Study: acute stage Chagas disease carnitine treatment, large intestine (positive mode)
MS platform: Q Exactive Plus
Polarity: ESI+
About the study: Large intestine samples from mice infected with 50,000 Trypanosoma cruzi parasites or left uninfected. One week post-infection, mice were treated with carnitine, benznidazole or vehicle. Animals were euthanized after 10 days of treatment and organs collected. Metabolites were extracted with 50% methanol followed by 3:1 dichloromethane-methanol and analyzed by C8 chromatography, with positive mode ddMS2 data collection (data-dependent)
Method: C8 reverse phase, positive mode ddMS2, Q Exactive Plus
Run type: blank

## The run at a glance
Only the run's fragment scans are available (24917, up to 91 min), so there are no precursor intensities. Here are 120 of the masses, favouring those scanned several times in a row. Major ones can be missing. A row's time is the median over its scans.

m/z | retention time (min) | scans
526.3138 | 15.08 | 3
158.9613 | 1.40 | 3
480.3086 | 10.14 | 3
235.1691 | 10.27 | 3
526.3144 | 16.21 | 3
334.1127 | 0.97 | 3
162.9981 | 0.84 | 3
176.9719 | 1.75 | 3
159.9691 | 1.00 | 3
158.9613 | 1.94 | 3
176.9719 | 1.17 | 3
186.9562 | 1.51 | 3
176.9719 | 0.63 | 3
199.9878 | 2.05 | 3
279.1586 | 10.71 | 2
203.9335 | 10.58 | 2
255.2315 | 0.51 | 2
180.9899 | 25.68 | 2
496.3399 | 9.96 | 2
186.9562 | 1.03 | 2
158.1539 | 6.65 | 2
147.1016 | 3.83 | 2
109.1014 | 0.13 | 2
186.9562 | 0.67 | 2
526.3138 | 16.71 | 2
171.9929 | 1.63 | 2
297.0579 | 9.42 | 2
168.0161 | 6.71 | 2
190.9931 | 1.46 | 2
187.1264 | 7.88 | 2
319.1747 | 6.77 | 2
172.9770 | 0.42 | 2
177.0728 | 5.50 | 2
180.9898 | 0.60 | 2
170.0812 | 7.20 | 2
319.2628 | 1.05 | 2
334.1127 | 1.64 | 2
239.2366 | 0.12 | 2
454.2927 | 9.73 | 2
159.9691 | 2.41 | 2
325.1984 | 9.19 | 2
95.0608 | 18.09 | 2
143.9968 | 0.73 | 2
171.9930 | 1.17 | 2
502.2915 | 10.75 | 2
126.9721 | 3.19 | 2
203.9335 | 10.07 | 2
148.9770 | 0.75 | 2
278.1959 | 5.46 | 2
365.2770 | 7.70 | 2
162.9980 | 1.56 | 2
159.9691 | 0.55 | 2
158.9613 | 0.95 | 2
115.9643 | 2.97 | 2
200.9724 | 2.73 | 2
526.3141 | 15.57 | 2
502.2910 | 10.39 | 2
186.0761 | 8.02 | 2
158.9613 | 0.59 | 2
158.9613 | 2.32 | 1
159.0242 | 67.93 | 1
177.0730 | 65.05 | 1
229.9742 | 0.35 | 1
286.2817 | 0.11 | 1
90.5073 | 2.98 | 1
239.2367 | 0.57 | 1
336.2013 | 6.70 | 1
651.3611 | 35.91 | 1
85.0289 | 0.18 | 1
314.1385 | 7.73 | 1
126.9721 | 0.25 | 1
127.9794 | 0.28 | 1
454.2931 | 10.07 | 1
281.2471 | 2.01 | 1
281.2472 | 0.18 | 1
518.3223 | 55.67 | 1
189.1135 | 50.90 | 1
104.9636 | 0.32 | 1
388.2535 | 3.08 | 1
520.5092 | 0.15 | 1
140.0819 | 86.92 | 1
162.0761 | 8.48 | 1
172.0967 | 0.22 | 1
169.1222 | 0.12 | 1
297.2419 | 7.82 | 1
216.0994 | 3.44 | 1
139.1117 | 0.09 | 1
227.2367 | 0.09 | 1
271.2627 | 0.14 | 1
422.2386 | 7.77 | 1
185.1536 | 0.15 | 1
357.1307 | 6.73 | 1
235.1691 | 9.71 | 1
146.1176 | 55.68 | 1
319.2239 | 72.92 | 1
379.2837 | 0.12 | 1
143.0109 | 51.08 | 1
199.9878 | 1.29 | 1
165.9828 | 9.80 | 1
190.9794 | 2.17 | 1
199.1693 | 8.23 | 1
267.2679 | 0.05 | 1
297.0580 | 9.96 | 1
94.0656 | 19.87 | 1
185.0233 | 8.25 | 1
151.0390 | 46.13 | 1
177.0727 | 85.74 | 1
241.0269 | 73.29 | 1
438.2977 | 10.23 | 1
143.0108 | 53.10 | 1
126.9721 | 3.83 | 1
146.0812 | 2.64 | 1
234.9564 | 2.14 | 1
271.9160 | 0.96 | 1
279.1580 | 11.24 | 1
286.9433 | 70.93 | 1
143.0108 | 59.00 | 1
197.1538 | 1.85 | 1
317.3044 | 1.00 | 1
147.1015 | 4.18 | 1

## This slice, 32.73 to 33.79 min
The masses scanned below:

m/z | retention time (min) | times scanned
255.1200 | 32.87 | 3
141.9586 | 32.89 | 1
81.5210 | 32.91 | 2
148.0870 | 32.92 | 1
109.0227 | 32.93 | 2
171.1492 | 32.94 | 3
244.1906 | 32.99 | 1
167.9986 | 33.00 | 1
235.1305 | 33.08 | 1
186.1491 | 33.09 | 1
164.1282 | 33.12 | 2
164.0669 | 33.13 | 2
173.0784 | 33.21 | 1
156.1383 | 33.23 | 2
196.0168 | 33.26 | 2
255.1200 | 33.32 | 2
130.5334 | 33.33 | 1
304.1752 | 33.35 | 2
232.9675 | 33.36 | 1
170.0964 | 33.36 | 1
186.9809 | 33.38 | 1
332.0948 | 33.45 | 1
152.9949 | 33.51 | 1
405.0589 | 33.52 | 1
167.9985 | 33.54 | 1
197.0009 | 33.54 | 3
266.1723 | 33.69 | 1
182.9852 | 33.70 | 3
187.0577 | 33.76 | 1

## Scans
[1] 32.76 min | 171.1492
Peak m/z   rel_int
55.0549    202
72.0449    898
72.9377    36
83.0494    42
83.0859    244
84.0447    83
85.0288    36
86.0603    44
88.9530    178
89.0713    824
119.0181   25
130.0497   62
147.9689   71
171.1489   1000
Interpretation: [M+H]+ of C9H18N2O; best candidate, uncertain: 3-Cyclohexyl-1,1-dimethylurea, CN(C)C(=O)NC1CCCCC1. (p = 0.56).
Peaks:
- 171.1489 = C9H19N2O+ precursor
- 89.0713 = C3H9N2O+
- 86.0603 = C4H8NO+
- 84.0447 = C4H6NO+
- 83.0859 = C6H11+
- 83.0494 = C5H7O+
- 72.0449 = C3H6NO+
- 55.0549 = C4H7+
Chance of each structure for C9H18N2O [M+H]+:
- 3-Cyclohexyl-1,1-dimethylurea, CN(C)C(=O)NC1CCCCC1, p=0.56
- not listed, p=0.44

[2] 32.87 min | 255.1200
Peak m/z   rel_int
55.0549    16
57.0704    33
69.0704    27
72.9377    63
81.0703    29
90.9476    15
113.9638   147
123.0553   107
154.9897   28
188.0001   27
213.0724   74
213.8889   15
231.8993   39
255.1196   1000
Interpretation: Precursor loses C3H6 to 213.0724. By mass alone: 123.0553 C6H7N2O+, 81.0703 C6H9+, 69.0704 C5H9+, 57.0704 C4H9+.

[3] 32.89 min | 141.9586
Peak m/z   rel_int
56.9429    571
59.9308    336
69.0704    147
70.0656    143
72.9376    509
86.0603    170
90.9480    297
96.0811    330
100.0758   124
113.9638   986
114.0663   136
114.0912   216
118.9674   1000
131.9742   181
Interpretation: Likely inorganic or metal-containing ion. (p = 0.80)

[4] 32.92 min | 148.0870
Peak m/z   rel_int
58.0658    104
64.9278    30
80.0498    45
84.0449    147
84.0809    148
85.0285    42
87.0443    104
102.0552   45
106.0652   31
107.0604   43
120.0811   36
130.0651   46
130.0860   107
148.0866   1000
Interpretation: Ion formula probably C8H10N3+.

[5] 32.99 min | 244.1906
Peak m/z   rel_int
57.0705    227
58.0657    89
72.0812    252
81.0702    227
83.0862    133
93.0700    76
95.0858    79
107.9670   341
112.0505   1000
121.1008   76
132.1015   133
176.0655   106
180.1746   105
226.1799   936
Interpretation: The ion is C13H26NO3+. (p = 1.00).
Peaks:
- 226.1799 = C13H24NO2+
- 180.1746 = C12H22N+
- 132.1015 = C6H14NO2+
- 121.1008 = C9H13+
- 95.0858 = C7H11+
- 93.0700 = C7H9+
- 83.0862 = C6H11+
- 81.0702 = C6H9+
- 72.0812 = C4H10N+
- 58.0657 = C3H8N+
- 57.0705 = C4H9+

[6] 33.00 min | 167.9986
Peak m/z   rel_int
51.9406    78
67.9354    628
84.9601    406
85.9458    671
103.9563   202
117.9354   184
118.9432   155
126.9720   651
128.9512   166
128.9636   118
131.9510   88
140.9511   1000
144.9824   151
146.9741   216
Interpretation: Likely inorganic or metal-containing ion. (p = 0.80)

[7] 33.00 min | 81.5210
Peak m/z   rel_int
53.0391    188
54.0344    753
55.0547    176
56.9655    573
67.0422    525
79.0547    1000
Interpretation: Unassigned.

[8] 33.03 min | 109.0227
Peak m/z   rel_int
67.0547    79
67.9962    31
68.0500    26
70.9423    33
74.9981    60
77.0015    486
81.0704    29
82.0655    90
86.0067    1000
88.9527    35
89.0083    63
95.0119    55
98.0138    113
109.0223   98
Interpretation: No confident match or formula.

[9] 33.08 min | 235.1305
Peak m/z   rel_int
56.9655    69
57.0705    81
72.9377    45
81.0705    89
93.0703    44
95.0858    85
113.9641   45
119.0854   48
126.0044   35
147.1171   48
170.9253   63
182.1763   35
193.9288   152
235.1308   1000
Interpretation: By mass alone: 95.0858 C7H11+, 93.0703 C7H9+.

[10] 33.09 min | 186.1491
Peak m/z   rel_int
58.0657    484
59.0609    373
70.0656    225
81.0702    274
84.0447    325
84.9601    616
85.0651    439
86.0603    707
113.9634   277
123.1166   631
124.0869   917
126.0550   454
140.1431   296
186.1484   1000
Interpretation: Ion formula probably C10H20NO2+. (p = 0.69).
Peaks:
- 186.1484 = C10H20NO2+ precursor
- 140.1431 = C9H18N+
- 123.1166 = C9H15+
- 86.0603 = C4H8NO+
- 85.0651 = C5H9O+
- 84.0447 = C4H6NO+
- 81.0702 = C6H9+
- 70.0656 = C4H8N+
- 58.0657 = C3H8N+
Chance of each structure for C10H19NO2 [M+H]+:
- 4-hydroxy-2,2,6,6-tetramethylpiperidine-1-carbaldehyde, CC1(C)CC(O)CC(C)(C)N1C=O, p=0.14
- CC(C)=CCCC(C)C(N)C(=O)O (in silico), p=0.03
- not listed, p=0.83

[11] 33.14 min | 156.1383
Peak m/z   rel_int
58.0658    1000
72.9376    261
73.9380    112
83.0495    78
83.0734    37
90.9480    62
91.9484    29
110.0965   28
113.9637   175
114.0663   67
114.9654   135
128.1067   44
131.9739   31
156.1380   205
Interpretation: [M+H]+ of C9H17NO, probably Triacetonamine, CC1(C)CC(=O)CC(C)(C)N1. (p = 0.88).
Peaks:
- 156.1380 = C9H18NO+ precursor
- 128.1067 = C7H14NO+
- 83.0495 = C5H7O+
- 58.0658 = C3H8N+
Chance of each structure for C9H17NO [M+H]+:
- Triacetonamine, CC1(C)CC(=O)CC(C)(C)N1, p=0.88
- not listed, p=0.12

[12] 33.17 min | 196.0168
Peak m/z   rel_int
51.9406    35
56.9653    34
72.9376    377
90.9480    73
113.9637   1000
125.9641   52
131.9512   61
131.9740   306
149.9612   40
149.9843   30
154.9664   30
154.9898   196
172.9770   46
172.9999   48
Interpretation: Likely inorganic or metal-containing ion. (p = 0.80)

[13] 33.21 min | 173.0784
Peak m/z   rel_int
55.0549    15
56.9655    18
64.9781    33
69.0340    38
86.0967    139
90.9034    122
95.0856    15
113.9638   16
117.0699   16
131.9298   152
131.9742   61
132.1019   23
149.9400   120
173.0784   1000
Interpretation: No confident match or formula.

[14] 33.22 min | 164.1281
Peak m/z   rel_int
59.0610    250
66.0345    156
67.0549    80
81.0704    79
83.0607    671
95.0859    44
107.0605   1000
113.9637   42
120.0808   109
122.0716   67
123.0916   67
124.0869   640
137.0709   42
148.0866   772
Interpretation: No annotation.

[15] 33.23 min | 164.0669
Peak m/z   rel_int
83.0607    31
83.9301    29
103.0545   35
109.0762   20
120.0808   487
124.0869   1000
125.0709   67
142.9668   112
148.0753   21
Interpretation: Not annotated.

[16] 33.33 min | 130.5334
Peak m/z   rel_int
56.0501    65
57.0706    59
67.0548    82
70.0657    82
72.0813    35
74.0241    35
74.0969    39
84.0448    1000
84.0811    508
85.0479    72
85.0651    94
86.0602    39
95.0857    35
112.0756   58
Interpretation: No annotation.

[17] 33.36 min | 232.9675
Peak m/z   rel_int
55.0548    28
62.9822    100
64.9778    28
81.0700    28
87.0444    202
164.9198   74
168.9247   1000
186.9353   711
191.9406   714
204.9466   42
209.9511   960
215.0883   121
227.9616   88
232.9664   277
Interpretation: Likely inorganic or metal-containing ion. (p = 0.80)

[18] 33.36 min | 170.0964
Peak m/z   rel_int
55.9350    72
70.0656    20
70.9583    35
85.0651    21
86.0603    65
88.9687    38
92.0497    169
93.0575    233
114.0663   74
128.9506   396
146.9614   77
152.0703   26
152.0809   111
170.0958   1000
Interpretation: The ion is C12H12N+.

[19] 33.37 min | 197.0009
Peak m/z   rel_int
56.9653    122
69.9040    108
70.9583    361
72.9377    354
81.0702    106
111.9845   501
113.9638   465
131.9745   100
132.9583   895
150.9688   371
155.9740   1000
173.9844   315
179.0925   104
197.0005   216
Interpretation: Likely inorganic or metal-containing ion. (p = 0.80)

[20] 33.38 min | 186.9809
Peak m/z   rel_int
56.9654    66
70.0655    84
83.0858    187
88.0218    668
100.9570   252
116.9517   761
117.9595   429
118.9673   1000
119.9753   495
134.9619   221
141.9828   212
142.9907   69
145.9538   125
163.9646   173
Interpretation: Likely inorganic or metal-containing ion. (p = 0.80)

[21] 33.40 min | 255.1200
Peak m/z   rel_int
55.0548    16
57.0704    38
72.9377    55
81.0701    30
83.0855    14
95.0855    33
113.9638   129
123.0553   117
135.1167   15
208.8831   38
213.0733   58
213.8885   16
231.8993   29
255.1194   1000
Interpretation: Precursor loses C3H6 to 213.0733. By mass alone: 123.0553 C6H7N2O+, 95.0855 C7H11+, 83.0855 C6H11+, 81.0701 C6H9+, 57.0704 C4H9+.

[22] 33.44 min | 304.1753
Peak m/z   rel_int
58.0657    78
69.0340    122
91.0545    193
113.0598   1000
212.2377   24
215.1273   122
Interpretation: [M+NH4]+ of C14H22O6, probably C=C(C)C(=O)OCCOCCOCCOC(=O)C(=C)C. (p = 0.75).
Peaks:
- 215.1273 = C11H19O4+
- 113.0598 = C6H9O2+ (piece *CCOC(=O)C(=C)C)
- 91.0545 = C7H7+
- 69.0340 = C4H5O+ (piece *C(=O)C(=C)C)
Chance of each structure for C14H22O6 [M+NH4]+:
- C=C(C)C(=O)OCCOCCOCCOC(=O)C(=C)C, p=0.75
- not listed, p=0.25

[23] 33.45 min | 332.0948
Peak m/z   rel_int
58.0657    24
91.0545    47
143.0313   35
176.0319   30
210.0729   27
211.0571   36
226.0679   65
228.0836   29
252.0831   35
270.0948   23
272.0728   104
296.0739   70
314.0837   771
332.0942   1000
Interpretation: The ion is C11H19NNaO9+.

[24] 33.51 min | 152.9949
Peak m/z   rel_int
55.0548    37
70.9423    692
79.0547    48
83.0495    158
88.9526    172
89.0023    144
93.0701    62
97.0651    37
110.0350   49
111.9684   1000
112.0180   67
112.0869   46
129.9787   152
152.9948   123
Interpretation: Unknown.

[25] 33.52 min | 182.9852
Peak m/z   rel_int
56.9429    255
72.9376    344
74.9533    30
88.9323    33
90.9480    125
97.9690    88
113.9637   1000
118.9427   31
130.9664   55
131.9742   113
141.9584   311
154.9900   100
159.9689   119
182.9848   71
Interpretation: Likely inorganic or metal-containing ion. (p = 0.80)

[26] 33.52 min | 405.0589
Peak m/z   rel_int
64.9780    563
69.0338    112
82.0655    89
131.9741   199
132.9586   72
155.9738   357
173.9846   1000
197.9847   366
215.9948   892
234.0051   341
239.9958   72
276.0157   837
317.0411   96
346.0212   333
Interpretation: Precursor loses C5H7NO3 to 276.0157. By mass alone: 82.0655 C5H8N+, 69.0338 C4H5O+.

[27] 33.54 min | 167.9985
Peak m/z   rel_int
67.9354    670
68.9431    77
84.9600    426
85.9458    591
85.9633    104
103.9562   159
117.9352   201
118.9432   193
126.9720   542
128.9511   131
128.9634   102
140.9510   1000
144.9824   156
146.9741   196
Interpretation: Likely inorganic or metal-containing ion. (p = 0.80)

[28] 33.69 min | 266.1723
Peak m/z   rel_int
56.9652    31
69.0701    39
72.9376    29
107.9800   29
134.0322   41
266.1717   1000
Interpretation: The ion is C13H25NNaO3+. This ion alone may not settle the call.

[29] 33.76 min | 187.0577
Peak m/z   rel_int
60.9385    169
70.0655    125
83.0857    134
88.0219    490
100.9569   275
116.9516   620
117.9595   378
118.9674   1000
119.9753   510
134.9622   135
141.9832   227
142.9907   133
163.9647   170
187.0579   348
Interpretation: Not annotated.

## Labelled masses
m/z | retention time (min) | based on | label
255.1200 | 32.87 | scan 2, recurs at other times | unknown (perhaps background, or a peak's tail)
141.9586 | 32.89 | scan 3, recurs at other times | probably an inorganic or metal-containing ion (perhaps background, or a peak's tail)
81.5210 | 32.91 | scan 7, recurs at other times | unknown (perhaps background, or a peak's tail)
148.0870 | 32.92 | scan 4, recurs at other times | tentatively C8H10N3+ (perhaps background, or a peak's tail)
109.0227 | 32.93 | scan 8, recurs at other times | unknown (perhaps background, or a peak's tail)
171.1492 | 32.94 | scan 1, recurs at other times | tentatively 3-Cyclohexyl-1,1-dimethylurea, C9H18N2O [M+H]+ (perhaps background, or a peak's tail)
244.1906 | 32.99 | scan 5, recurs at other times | C13H26NO3+ (perhaps background, or a peak's tail)
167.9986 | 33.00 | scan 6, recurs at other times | probably an inorganic or metal-containing ion (perhaps background, or a peak's tail)
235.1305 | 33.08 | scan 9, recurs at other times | unknown (perhaps background, or a peak's tail)
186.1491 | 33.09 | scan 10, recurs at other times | tentatively C10H20NO2+ (perhaps background, or a peak's tail)
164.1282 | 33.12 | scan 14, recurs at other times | unknown (perhaps background, or a peak's tail)
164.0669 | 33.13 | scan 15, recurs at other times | unknown (perhaps background, or a peak's tail)
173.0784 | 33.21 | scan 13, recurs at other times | unknown (perhaps background, or a peak's tail)
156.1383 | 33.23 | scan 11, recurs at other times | likely Triacetonamine, C9H17NO [M+H]+, usually a lab contaminant (perhaps background, or a peak's tail)
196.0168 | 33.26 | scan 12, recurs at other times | probably an inorganic or metal-containing ion (perhaps background, or a peak's tail)
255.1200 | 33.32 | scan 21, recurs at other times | unknown (perhaps background, or a peak's tail)
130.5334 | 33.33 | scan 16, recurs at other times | unknown (perhaps background, or a peak's tail)
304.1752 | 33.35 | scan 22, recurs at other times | likely C=C(C)C(=O)OCCOCCOCCOC(=O)C(=C)C, C14H22O6 [M+NH4]+, usually a lab contaminant (perhaps background, or a peak's tail)
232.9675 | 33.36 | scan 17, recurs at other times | probably an inorganic or metal-containing ion (perhaps background, or a peak's tail)
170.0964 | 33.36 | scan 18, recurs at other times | probably C12H12N+ (perhaps background, or a peak's tail)
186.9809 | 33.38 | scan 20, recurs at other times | probably an inorganic or metal-containing ion (perhaps background, or a peak's tail)
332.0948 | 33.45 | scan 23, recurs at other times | probably C11H19NNaO9+ (perhaps background, or a peak's tail)
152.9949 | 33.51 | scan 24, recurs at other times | unknown (perhaps background, or a peak's tail)
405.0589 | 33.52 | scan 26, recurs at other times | unknown (perhaps background, or a peak's tail)
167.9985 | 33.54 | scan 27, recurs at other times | probably an inorganic or metal-containing ion (perhaps background, or a peak's tail)
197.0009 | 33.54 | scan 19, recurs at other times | probably an inorganic or metal-containing ion (perhaps background, or a peak's tail)
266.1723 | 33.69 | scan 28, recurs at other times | probably C13H25NNaO3+ (perhaps background, or a peak's tail)
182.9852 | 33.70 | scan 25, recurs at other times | probably an inorganic or metal-containing ion (perhaps background, or a peak's tail)
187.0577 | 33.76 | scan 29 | unknown